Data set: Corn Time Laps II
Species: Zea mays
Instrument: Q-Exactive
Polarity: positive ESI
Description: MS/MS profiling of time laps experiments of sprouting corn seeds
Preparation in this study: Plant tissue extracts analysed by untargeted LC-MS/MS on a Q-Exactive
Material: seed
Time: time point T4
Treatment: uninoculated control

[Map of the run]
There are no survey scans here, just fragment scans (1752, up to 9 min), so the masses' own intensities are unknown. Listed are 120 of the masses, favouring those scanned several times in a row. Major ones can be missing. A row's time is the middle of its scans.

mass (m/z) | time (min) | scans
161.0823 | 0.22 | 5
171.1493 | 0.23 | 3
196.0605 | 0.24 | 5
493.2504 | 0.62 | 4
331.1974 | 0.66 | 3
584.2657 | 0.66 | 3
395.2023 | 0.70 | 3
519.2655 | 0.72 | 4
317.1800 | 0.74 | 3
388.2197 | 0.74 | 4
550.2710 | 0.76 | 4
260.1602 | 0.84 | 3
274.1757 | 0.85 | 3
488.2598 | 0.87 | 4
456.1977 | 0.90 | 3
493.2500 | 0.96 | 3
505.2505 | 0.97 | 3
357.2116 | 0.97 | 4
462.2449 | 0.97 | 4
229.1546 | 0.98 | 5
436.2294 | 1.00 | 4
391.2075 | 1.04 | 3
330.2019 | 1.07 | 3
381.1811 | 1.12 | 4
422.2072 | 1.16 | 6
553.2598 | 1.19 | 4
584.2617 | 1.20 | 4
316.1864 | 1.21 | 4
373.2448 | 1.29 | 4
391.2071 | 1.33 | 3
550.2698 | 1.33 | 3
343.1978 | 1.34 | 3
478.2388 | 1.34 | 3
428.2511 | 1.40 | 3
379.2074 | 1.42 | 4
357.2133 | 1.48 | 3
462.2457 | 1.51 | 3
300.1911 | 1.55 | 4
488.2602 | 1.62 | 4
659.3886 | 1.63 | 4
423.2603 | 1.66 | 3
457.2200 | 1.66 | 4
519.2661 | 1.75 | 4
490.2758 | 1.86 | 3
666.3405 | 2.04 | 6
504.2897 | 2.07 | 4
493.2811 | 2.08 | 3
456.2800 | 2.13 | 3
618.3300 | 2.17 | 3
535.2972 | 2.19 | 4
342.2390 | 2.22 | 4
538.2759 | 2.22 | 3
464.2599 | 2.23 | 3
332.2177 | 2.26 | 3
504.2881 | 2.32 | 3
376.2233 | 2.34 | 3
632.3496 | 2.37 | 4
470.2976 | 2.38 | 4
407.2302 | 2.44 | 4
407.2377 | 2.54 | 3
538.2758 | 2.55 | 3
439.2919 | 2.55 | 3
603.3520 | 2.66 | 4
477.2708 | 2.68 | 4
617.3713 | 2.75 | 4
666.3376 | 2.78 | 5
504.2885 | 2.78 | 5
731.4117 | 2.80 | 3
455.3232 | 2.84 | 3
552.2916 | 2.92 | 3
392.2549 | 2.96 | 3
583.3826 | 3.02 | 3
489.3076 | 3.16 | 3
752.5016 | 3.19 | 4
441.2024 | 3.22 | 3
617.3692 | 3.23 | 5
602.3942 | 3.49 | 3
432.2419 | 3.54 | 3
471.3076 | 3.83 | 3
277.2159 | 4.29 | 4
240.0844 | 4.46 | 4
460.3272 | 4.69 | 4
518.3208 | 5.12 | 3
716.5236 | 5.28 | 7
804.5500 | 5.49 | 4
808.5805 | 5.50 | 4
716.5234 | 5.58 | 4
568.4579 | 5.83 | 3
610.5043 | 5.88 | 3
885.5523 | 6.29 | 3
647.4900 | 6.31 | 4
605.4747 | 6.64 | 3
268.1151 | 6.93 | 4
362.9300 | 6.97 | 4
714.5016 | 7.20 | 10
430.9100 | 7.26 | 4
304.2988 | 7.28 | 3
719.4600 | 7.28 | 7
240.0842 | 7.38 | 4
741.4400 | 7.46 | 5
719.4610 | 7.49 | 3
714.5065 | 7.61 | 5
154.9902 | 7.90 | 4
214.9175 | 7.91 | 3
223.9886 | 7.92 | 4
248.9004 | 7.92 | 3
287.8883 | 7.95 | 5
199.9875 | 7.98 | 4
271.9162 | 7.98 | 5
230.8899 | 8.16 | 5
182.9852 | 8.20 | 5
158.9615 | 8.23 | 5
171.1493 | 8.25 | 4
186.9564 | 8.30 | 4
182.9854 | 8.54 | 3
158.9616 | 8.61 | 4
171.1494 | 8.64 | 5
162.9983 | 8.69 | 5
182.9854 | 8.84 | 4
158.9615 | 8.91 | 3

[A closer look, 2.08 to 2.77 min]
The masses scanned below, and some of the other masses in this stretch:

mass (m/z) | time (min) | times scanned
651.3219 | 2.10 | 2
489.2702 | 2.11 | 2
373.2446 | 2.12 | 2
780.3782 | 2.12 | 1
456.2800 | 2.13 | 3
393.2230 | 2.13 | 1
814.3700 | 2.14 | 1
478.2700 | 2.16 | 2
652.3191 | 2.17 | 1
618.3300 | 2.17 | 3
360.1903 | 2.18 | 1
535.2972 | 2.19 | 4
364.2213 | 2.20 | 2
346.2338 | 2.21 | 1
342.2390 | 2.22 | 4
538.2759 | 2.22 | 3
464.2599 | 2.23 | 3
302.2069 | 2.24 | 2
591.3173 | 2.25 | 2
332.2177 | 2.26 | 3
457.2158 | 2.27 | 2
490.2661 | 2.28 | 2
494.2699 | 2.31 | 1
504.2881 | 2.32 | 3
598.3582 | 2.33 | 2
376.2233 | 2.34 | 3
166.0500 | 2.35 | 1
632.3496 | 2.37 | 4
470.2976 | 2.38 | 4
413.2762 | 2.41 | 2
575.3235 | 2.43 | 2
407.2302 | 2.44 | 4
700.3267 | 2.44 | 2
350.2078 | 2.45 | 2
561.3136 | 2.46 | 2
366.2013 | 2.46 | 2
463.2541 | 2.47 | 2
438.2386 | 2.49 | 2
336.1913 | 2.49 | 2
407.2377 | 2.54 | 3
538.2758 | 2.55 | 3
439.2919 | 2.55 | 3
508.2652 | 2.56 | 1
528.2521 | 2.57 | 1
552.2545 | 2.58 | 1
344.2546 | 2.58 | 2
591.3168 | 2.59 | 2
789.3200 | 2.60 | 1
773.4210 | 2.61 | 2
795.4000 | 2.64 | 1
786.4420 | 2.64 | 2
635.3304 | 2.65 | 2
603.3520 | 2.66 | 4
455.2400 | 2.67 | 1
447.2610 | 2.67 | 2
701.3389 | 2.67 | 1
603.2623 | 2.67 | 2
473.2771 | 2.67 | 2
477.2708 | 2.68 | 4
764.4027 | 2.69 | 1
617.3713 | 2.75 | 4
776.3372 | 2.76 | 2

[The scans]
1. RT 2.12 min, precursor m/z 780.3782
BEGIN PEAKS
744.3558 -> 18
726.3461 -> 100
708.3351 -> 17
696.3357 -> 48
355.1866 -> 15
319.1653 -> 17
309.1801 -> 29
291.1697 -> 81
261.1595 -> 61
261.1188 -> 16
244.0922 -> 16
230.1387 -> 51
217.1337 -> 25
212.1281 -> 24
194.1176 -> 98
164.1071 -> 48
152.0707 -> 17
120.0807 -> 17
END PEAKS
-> Mass differences fit 2 H2O to 744.3558, 3 H2O to 726.3461. Fragments with one fitting formula: 120.0807 C8H10N+. Possible markers: 120.0807 (phenylalanine immonium). No formula scored well. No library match.

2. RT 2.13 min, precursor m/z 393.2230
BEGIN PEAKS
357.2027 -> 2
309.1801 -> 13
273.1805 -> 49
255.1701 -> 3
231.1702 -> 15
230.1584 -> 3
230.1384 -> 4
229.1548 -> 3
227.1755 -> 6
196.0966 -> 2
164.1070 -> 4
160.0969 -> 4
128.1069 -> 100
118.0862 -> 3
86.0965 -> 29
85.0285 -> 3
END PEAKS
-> Ion C17H33N2O8+, likely [M+H]+ of C17H32N2O8; structure open. (p = 0.86).
Peak formulas, by exact mass: m/z 86.0965 C5H12N+; m/z 128.1069 C7H14NO+; m/z 164.1070 C10H14NO+; m/z 227.1755 C12H23N2O2+; m/z 230.1384 C11H20NO4+; m/z 231.1702 C11H23N2O3+; m/z 273.1805 C13H25N2O4+; m/z 309.1801 C16H25N2O4+

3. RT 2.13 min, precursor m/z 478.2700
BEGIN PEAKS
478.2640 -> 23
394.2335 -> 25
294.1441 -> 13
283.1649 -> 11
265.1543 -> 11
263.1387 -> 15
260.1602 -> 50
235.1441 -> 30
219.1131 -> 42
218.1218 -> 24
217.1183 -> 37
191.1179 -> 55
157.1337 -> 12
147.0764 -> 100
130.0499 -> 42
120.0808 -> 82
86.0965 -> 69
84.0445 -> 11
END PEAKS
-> Ranked ion formulas (unconfirmed): C28H36N3O4+ 0.57; C25H40N3O4S+ 0.08. The first would be C28H35N3O4 as [M+H]+. Assuming C28H36N3O4+: fragments: 294.1441 C14H20N3O4+, 283.1649 C14H23N2O4+, 265.1543 C14H21N2O3+, 263.1387 C14H19N2O3+, 260.1602 C11H22N3O4+, 235.1441 C13H19N2O2+, 219.1131 C12H15N2O2+, 217.1183 C9H17N2O4+, 191.1179 C11H15N2O+, 157.1337 C8H17N2O+, 147.0764 C5H11N2O3+, 130.0499 C5H8NO3+, 120.0808 C8H10N+, 86.0965 C5H12N+, 84.0445 C4H6NO+. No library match.

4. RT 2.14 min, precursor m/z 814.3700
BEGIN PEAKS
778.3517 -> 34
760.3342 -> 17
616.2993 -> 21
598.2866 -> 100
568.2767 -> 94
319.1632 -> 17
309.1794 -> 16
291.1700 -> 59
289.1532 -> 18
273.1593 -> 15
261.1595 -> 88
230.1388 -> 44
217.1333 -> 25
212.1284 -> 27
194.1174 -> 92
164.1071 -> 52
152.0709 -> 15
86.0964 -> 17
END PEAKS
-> Mass differences fit 2 H2O to 778.3517. Fragments with one fitting formula: 152.0709 C8H10NO2+, 86.0964 C5H12N+. Possible markers: 86.0964 (leucine or isoleucine immonium). No formula scored well. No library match.

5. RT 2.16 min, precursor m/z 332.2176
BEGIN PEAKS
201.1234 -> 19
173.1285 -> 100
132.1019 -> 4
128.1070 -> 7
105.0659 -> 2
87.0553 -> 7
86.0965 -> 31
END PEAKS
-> Ion C15H30N3O5+, likely [M+H]+ of C15H29N3O5; structure open. (p = 1.00).
Ranked candidates for C15H29N3O5 [M+H]+: Ser-Ile-Ile, CCC(C)C(NC(=O)C(NC(=O)C(N)CO)C(C)CC)C(=O)O (0.16); Ser-Ile-Leu, CCC(C)C(NC(=O)C(N)CO)C(=O)NC(CC(C)C)C(=O)O (0.10); Ser-Leu-Leu, CC(C)CC(NC(=O)C(CC(C)C)NC(=O)C(N)CO)C(=O)O (0.04); Ser-Leu-Ile, CCC(C)C(NC(=O)C(CC(C)C)NC(=O)C(N)CO)C(=O)O (0.04); other (0.66)
Peak formulas, by exact mass: m/z 86.0965 C5H12N+; m/z 87.0553 C3H7N2O+; m/z 128.1070 C7H14NO+; m/z 132.1019 C6H14NO2+; m/z 173.1285 C8H17N2O2+; m/z 201.1234 C9H17N2O3+

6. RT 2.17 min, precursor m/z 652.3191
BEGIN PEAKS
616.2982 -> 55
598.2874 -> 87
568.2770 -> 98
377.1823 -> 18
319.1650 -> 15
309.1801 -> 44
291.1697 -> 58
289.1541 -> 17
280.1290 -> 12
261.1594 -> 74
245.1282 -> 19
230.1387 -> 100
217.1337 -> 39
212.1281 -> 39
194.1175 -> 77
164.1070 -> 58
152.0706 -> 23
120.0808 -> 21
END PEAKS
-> Ion C30H46N5O11+, likely [M+H]+ of C30H45N5O11; structure open. (p = 0.73).
Peak formulas, by exact mass: m/z 120.0808 C8H10N+; m/z 152.0706 C8H10NO2+; m/z 164.1070 C10H14NO+; m/z 194.1175 C11H16NO2+; m/z 212.1281 C11H18NO3+; m/z 217.1337 C13H17N2O+; m/z 245.1282 C14H17N2O2+; m/z 261.1594 C15H21N2O2+; m/z 280.1290 C13H18N3O4+; m/z 289.1541 C16H21N2O3+; m/z 291.1697 C16H23N2O3+; m/z 309.1801 C16H25N2O4+; m/z 319.1650 C17H23N2O4+; m/z 598.2874 C30H40N5O8+; m/z 616.2982 C30H42N5O9+

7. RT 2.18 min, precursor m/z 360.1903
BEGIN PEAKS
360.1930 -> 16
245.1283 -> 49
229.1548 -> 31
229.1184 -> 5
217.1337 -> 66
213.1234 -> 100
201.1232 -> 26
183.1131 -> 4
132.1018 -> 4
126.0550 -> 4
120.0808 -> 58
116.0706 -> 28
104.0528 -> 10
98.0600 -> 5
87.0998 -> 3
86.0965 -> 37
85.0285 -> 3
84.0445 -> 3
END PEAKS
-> Likely Phe-Pro-Pro, NC(Cc1ccccc1)C(=O)N1CCCC1C(=O)N1CCCC1C(=O)O or a close isomer (C19H25N3O4, [M+H]+). (p = 0.72). Class: Polypeptides.
Peak formulas, by exact mass: m/z 86.0965 C5H12N+; m/z 98.0600 C5H8NO+; m/z 116.0706 C5H10NO2+; m/z 120.0808 C8H10N+; m/z 201.1232 C9H17N2O3+; m/z 213.1234 C10H17N2O3+; m/z 217.1337 C13H17N2O+; m/z 229.1184 C10H17N2O4+; m/z 229.1548 C11H21N2O3+; m/z 245.1283 C14H17N2O2+; m/z 360.1930 C19H26N3O4+ precursor

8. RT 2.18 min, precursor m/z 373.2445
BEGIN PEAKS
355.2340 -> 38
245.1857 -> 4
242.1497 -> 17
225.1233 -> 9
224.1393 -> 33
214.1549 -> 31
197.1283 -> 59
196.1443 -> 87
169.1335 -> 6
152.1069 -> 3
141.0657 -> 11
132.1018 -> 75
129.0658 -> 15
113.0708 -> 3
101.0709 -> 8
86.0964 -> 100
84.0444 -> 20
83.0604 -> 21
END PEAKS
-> Ion C17H33N4O5+, likely [M+H]+ of C17H32N4O5; structure open. (p = 1.00). Class: Carboxylic acids and derivatives.
Ranked candidates for C17H32N4O5 [M+H]+: Gln-Ile-Leu, CCC(C)C(NC(=O)C(N)CCC(N)=O)C(=O)NC(CC(C)C)C(=O)O (0.13); Gln-Leu-Leu, CC(C)CC(NC(=O)C(CC(C)C)NC(=O)C(N)CCC(N)=O)C(=O)O (0.12); Gln-Leu-Ile, CCC(C)C(NC(=O)C(CC(C)C)NC(=O)C(N)CCC(N)=O)C(=O)O (0.08); Gln-Ile-Ile, CCC(C)C(NC(=O)C(NC(=O)C(N)CCC(N)=O)C(C)CC)C(=O)O (0.06); other (0.61)
Peak formulas, by exact mass: m/z 83.0604 C4H7N2+; m/z 84.0444 C4H6NO+; m/z 86.0964 C5H12N+; m/z 101.0709 C4H9N2O+; m/z 129.0658 C5H9N2O2+; m/z 132.1018 C6H14NO2+; m/z 141.0657 C6H9N2O2+; m/z 169.1335 C9H17N2O+; m/z 196.1443 C10H18N3O+; m/z 197.1283 C10H17N2O2+; m/z 214.1549 C10H20N3O2+; m/z 224.1393 C11H18N3O2+; m/z 225.1233 C11H17N2O3+; m/z 242.1497 C11H20N3O3+; m/z 245.1857 C12H25N2O3+; m/z 355.2340 C17H31N4O4+

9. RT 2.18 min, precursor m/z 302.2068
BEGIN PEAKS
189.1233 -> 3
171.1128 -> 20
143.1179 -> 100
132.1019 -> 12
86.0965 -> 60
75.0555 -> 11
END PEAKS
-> Ion C14H28N3O4+, likely [M+H]+ of C14H27N3O4; structure open. (p = 0.99).
Ranked candidates for C14H27N3O4 [M+H]+: Gly-Ile-Ile, CCC(C)C(NC(=O)C(NC(=O)CN)C(C)CC)C(=O)O (0.17); Gly-Leu-Ile, CCC(C)C(NC(=O)C(CC(C)C)NC(=O)CN)C(=O)O (0.05); Gly-Ile-Leu, CCC(C)C(NC(=O)CN)C(=O)NC(CC(C)C)C(=O)O (0.04); other (0.74)
Peak formulas, by exact mass: m/z 75.0555 C2H7N2O+; m/z 86.0965 C5H12N+; m/z 132.1019 C6H14NO2+; m/z 143.1179 C7H15N2O+; m/z 171.1128 C8H15N2O2+

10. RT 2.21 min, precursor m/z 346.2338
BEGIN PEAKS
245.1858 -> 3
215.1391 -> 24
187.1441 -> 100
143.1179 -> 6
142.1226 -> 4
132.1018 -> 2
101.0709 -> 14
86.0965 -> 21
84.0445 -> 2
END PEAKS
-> [M+H]+ of C16H31N3O5; a weak lead is Thr-Ile-Leu, CCC(C)C(NC(=O)C(N)C(C)O)C(=O)NC(CC(C)C)C(=O)O or something close to it. (p = 0.51). Class: Polypeptides.
Ranked candidates for C16H31N3O5 [M+H]+: Thr-Ile-Leu, CCC(C)C(NC(=O)C(N)C(C)O)C(=O)NC(CC(C)C)C(=O)O (0.09); Thr-Ile-Ile, CCC(C)C(NC(=O)C(NC(=O)C(N)C(C)O)C(C)CC)C(=O)O (0.05); Thr-Leu-Leu, CC(C)CC(NC(=O)C(CC(C)C)NC(=O)C(N)C(C)O)C(=O)O (0.05); Thr-Leu-Ile, CCC(C)C(NC(=O)C(CC(C)C)NC(=O)C(N)C(C)O)C(=O)O (0.04); other (0.77)
Peak formulas, by exact mass: m/z 86.0965 C5H12N+; m/z 101.0709 C4H9N2O+; m/z 142.1226 C8H16NO+; m/z 143.1179 C7H15N2O+; m/z 187.1441 C9H19N2O2+; m/z 215.1391 C10H19N2O3+

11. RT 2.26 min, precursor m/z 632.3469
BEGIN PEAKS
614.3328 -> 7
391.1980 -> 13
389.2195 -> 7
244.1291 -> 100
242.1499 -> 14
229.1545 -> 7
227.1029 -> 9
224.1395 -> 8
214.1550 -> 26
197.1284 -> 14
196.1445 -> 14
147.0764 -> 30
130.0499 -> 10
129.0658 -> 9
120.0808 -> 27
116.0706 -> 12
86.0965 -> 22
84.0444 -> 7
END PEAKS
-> Fragments with one fitting formula: 147.0764 C5H11N2O3+, 130.0499 C5H8NO3+, 129.0658 C5H9N2O2+, 120.0808 C8H10N+, 116.0706 C5H10NO2+, 86.0965 C5H12N+, 84.0444 C4H6NO+. Possible markers: 120.0808 (phenylalanine immonium), 86.0965 (leucine or isoleucine immonium). No formula scored well. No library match.

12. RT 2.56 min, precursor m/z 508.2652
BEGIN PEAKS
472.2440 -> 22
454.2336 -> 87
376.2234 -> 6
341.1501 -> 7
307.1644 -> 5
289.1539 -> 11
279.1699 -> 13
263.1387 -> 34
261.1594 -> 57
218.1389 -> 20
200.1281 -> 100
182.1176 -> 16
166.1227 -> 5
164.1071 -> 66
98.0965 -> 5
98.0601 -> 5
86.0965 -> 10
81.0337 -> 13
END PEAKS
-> Mass differences fit 2 H2O to 472.2440, 3 H2O to 454.2336. Fragments with one fitting formula: 98.0965 C6H12N+, 86.0965 C5H12N+. Ranked ion formulas (unconfirmed): C25H38N3O8+ 0.26. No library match.

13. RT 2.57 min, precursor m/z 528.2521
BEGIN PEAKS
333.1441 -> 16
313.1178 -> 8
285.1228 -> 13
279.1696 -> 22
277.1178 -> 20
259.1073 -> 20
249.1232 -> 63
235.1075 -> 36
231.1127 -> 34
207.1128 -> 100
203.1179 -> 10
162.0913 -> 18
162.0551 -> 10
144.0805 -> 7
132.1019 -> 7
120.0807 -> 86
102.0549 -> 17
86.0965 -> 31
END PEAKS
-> Fragments with one fitting formula: 144.0805 C10H10N+, 120.0807 C8H10N+, 102.0549 C4H8NO2+, 86.0965 C5H12N+. Possible markers: 120.0807 (phenylalanine immonium), 86.0965 (leucine or isoleucine immonium). No formula scored well. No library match.

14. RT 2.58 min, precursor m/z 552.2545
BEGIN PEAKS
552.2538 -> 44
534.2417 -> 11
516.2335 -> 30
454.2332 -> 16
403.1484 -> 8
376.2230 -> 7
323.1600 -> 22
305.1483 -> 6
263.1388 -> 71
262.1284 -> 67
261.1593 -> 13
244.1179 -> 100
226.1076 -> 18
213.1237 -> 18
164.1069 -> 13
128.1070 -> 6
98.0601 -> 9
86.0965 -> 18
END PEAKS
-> Mass differences fit 2 H2O to 516.2335. Fragments with one fitting formula: 86.0965 C5H12N+. Possible markers: 86.0965 (leucine or isoleucine immonium). Ranked ion formulas (unconfirmed): C26H38N3O10+ 0.27. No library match.

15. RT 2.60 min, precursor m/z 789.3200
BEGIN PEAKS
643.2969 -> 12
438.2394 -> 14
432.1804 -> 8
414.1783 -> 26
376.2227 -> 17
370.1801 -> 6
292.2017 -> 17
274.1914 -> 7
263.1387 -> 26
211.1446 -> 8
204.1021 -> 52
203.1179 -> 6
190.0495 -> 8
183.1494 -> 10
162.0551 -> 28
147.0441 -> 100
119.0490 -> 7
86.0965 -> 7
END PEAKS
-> Tentative composition C42H49N2O13+. This ion alone may not settle the call. (p = 0.57).
Peak formulas, by exact mass: m/z 86.0965 C5H12N+; m/z 119.0490 C8H7O+; m/z 147.0441 C9H7O2+; m/z 162.0551 C9H8NO2+; m/z 183.1494 C10H19N2O+; m/z 190.0495 C10H8NO3+; m/z 203.1179 C12H15N2O+; m/z 204.1021 C12H14NO2+; m/z 211.1446 C11H19N2O2+; m/z 263.1387 C14H19N2O3+; m/z 292.2017 C18H28O3+•; m/z 370.1801 C25H24NO2+; m/z 432.1804 C26H26NO5+; m/z 438.2394 C27H34O5+•

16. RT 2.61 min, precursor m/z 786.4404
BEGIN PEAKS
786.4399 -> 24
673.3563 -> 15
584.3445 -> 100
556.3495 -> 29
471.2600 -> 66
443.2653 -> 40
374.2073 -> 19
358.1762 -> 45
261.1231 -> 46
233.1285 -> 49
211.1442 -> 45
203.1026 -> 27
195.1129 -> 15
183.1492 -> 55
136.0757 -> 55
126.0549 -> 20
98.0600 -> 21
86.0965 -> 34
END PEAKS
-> Tentative composition C39H60N7O10+. (p = 0.58).
Peak formulas, by exact mass: m/z 86.0965 C5H12N+; m/z 98.0600 C5H8NO+; m/z 126.0549 C6H8NO2+; m/z 136.0757 C8H10NO+; m/z 183.1492 C10H19N2O+; m/z 195.1129 C10H15N2O2+; m/z 203.1026 C8H15N2O4+; m/z 211.1442 C11H19N2O2+; m/z 233.1285 C13H17N2O2+; m/z 261.1231 C14H17N2O3+; m/z 786.4399 C39H60N7O10+ precursor

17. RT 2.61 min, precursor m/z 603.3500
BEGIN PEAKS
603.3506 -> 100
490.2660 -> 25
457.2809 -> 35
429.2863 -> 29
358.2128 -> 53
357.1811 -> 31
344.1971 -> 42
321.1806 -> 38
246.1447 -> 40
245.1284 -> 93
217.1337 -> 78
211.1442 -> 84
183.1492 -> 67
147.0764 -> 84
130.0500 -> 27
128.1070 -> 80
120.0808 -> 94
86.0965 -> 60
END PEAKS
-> Ion C30H47N6O7+, likely [M+H]+ of C30H46N6O7; structure open. This scan alone may not settle the call. (p = 0.88).
Peak formulas, by exact mass: m/z 86.0965 C5H12N+; m/z 120.0808 C8H10N+; m/z 128.1070 C7H14NO+; m/z 130.0500 C5H8NO3+; m/z 147.0764 C5H11N2O3+; m/z 183.1492 C10H19N2O+; m/z 211.1442 C11H19N2O2+; m/z 217.1337 C13H17N2O+; m/z 245.1284 C14H17N2O2+; m/z 246.1447 C10H20N3O4+; m/z 344.1971 C19H26N3O3+; m/z 357.1811 C20H25N2O4+; m/z 358.2128 C20H28N3O3+; m/z 457.2809 C25H37N4O4+; m/z 490.2660 C24H36N5O6+; m/z 603.3506 C30H47N6O7+ precursor

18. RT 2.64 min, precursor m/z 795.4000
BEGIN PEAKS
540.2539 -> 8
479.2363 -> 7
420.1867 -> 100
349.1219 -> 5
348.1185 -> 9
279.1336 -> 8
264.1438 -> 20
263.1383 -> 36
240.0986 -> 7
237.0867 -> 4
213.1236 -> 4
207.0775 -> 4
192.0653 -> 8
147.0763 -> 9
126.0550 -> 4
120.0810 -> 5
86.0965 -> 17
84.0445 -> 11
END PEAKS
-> Fragments with one fitting formula: 147.0763 C5H11N2O3+, 86.0965 C5H12N+, 84.0445 C4H6NO+. Possible markers: 86.0965 (leucine or isoleucine immonium). No formula scored well. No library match.

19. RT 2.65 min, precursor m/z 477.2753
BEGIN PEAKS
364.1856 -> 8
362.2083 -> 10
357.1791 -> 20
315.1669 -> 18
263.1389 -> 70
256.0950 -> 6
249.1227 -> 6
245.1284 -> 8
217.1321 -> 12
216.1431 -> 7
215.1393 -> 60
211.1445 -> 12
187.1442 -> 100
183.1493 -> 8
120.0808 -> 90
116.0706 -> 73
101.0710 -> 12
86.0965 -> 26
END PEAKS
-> Fragments with one fitting formula: 120.0808 C8H10N+, 116.0706 C5H10NO2+, 101.0710 C4H9N2O+, 86.0965 C5H12N+. Possible markers: 120.0808 (phenylalanine immonium), 86.0965 (leucine or isoleucine immonium). No formula scored well. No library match.

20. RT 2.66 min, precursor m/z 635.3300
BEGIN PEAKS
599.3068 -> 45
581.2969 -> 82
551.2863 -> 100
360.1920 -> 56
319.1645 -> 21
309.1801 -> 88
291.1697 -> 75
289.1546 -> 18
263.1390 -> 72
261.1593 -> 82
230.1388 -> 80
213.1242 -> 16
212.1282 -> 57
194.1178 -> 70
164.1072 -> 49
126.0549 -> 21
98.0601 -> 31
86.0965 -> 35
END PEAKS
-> Mass differences fit 3 H2O to 581.2969. Fragments with one fitting formula: 86.0965 C5H12N+. Possible markers: 86.0965 (leucine or isoleucine immonium). No formula scored well. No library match.

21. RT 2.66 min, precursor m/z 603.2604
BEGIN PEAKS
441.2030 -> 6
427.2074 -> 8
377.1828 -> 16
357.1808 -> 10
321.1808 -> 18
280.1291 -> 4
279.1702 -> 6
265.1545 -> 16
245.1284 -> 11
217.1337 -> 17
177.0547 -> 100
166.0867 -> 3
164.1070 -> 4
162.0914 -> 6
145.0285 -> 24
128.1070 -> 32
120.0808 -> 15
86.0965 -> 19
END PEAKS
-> Fragments with one fitting formula: 120.0808 C8H10N+, 86.0965 C5H12N+. Possible markers: 86.0965 (leucine or isoleucine immonium). No formula scored well. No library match.

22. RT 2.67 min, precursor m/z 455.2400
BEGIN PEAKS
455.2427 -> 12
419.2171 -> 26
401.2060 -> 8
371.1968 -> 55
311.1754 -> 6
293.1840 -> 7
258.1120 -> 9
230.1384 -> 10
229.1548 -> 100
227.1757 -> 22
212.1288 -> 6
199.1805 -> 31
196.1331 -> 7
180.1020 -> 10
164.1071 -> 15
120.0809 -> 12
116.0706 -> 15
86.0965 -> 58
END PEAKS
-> Ion C22H35N2O8+, likely [M+H]+ of C22H34N2O8; structure open. This scan alone may not settle the call. (p = 0.72).
Peak formulas, by exact mass: m/z 86.0965 C5H12N+; m/z 116.0706 C5H10NO2+; m/z 120.0809 C8H10N+; m/z 164.1071 C10H14NO+; m/z 180.1020 C10H14NO2+; m/z 196.1331 C11H18NO2+; m/z 199.1805 C11H23N2O+; m/z 212.1288 C11H18NO3+; m/z 227.1757 C12H23N2O2+; m/z 229.1548 C11H21N2O3+; m/z 230.1384 C11H20NO4+; m/z 311.1754 C19H23N2O2+; m/z 371.1968 C21H27N2O4+; m/z 401.2060 C22H29N2O5+; m/z 419.2171 C22H31N2O6+; m/z 455.2427 C22H35N2O8+ precursor

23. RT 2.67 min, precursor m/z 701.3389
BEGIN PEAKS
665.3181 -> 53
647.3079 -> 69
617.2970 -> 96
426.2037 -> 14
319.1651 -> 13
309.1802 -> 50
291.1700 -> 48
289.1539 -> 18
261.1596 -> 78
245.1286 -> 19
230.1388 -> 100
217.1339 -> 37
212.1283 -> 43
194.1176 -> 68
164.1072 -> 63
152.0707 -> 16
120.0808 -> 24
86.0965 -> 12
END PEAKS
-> Mass differences fit 2 H2O to 665.3181, 3 H2O to 647.3079. Ranked ion formulas (unconfirmed): C41H47F2N2O6+ 0.84; C35H49N4O11+ 0.14. The first would be C41H46F2N2O6 as [M+H]+. Assuming C41H47F2N2O6+: fragments: 665.3181 C41H43F2N2O4+, 647.3079 C41H41F2N2O3+, 617.2970 C40H39F2N2O2+, 426.2037 C29H26F2N+, 289.1539 C16H21N2O3+, 230.1388 C11H20NO4+, 152.0707 C8H10NO2+, 120.0808 C8H10N+, 86.0965 C5H12N+. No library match.

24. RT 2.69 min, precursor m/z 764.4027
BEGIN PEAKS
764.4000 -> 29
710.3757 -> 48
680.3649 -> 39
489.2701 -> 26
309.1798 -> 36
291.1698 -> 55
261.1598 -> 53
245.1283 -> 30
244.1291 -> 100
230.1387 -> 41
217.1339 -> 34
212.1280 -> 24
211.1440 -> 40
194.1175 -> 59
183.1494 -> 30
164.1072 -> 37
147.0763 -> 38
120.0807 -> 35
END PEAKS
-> Fragments with one fitting formula: 147.0763 C5H11N2O3+, 120.0807 C8H10N+. Possible markers: 120.0807 (phenylalanine immonium). No formula scored well. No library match.

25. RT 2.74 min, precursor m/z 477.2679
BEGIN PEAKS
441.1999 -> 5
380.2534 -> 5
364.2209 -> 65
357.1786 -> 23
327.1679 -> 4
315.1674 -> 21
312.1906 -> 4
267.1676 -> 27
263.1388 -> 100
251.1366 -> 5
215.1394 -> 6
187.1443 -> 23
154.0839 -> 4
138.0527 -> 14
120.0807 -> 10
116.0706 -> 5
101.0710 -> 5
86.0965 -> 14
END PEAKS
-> Ion C24H37N4O6+, likely [M+H]+ of C24H36N4O6; structure open. (p = 0.88).
Ranked candidates for C24H36N4O6 [M+H]+: CCC(C)C(NC(=O)C(N)C(C)O)C(=O)N1CCCC1C(=O)NC(Cc1ccccc1)C(=O)O (in silico) (0.12); CC(C)CC(NC(=O)C(N)C(C)O)C(=O)N1CCCC1C(=O)NC(Cc1ccccc1)C(=O)O (in silico) (0.07); other (0.81)
Peak formulas, by exact mass: m/z 86.0965 C5H12N+; m/z 101.0710 C4H9N2O+; m/z 116.0706 C5H10NO2+; m/z 120.0807 C8H10N+; m/z 187.1443 C9H19N2O2+; m/z 215.1394 C10H19N2O3+; m/z 263.1388 C14H19N2O3+; m/z 315.1674 C13H23N4O5+; m/z 357.1786 C15H25N4O6+; m/z 364.2209 C19H30N3O4+; m/z 380.2534 C20H34N3O4+

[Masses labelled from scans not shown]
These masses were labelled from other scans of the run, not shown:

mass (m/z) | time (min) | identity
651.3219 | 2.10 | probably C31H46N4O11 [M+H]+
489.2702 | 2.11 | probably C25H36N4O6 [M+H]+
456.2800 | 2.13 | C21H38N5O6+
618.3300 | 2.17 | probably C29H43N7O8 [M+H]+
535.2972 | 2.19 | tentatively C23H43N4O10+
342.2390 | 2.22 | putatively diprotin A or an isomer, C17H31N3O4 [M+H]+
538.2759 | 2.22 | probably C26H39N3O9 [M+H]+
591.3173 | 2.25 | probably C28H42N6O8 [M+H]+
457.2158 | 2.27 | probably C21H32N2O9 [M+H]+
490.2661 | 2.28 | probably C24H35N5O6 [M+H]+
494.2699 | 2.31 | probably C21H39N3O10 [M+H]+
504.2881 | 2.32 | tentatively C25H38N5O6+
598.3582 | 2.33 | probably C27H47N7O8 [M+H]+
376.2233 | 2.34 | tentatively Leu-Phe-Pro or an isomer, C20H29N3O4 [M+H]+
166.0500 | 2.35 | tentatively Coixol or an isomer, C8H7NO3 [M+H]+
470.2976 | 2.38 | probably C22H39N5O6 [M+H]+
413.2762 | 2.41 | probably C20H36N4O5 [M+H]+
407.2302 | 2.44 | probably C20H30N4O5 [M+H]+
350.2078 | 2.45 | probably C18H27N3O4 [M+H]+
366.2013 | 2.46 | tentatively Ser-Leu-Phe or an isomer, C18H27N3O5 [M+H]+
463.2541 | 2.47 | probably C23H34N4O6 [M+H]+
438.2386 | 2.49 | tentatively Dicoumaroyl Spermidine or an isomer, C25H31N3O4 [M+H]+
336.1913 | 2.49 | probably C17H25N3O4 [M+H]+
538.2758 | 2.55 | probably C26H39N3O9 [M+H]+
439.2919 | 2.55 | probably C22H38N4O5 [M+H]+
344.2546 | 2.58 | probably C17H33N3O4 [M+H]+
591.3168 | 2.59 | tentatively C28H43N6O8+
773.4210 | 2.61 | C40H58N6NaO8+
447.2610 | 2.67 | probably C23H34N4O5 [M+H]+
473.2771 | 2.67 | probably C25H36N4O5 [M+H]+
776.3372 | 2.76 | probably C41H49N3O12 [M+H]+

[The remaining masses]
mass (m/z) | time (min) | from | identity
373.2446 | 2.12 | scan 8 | probably C17H32N4O5 [M+H]+
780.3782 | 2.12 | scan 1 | no label
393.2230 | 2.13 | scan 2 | probably C17H32N2O8 [M+H]+
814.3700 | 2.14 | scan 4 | no label
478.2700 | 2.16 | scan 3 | no label
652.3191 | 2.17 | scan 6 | probably C30H45N5O11 [M+H]+
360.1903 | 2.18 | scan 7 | likely Phe-Pro-Pro or an isomer, C19H25N3O4 [M+H]+
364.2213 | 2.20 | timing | probably [M+Na]+ of the molecule that gives 342.2390 (putatively diprotin A or an isomer)
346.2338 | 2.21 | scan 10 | tentatively Thr-Ile-Leu or an isomer, C16H31N3O5 [M+H]+
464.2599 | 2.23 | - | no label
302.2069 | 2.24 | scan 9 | probably C14H27N3O4 [M+H]+
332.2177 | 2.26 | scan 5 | probably C15H29N3O5 [M+H]+
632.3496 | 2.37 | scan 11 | no label
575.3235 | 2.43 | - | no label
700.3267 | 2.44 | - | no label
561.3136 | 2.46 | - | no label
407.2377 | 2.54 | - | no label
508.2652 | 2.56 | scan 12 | no label
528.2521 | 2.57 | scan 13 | no label
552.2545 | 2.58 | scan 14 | no label
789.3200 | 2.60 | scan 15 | tentatively C42H49N2O13+
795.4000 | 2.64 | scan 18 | no label
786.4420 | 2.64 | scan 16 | tentatively C39H60N7O10+
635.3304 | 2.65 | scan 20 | no label
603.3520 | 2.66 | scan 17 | probably C30H46N6O7 [M+H]+
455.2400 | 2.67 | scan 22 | probably C22H34N2O8 [M+H]+
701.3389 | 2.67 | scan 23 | no label
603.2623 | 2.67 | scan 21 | no label
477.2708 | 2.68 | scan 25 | probably C24H36N4O6 [M+H]+
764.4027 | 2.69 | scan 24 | no label
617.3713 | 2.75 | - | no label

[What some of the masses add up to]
- At 2.22 min, 2 masses probably come from one molecule, putatively diprotin A or an isomer (C17H31N3O4): 342.2390 [M+H]+ and 364.2213 [M+Na]+.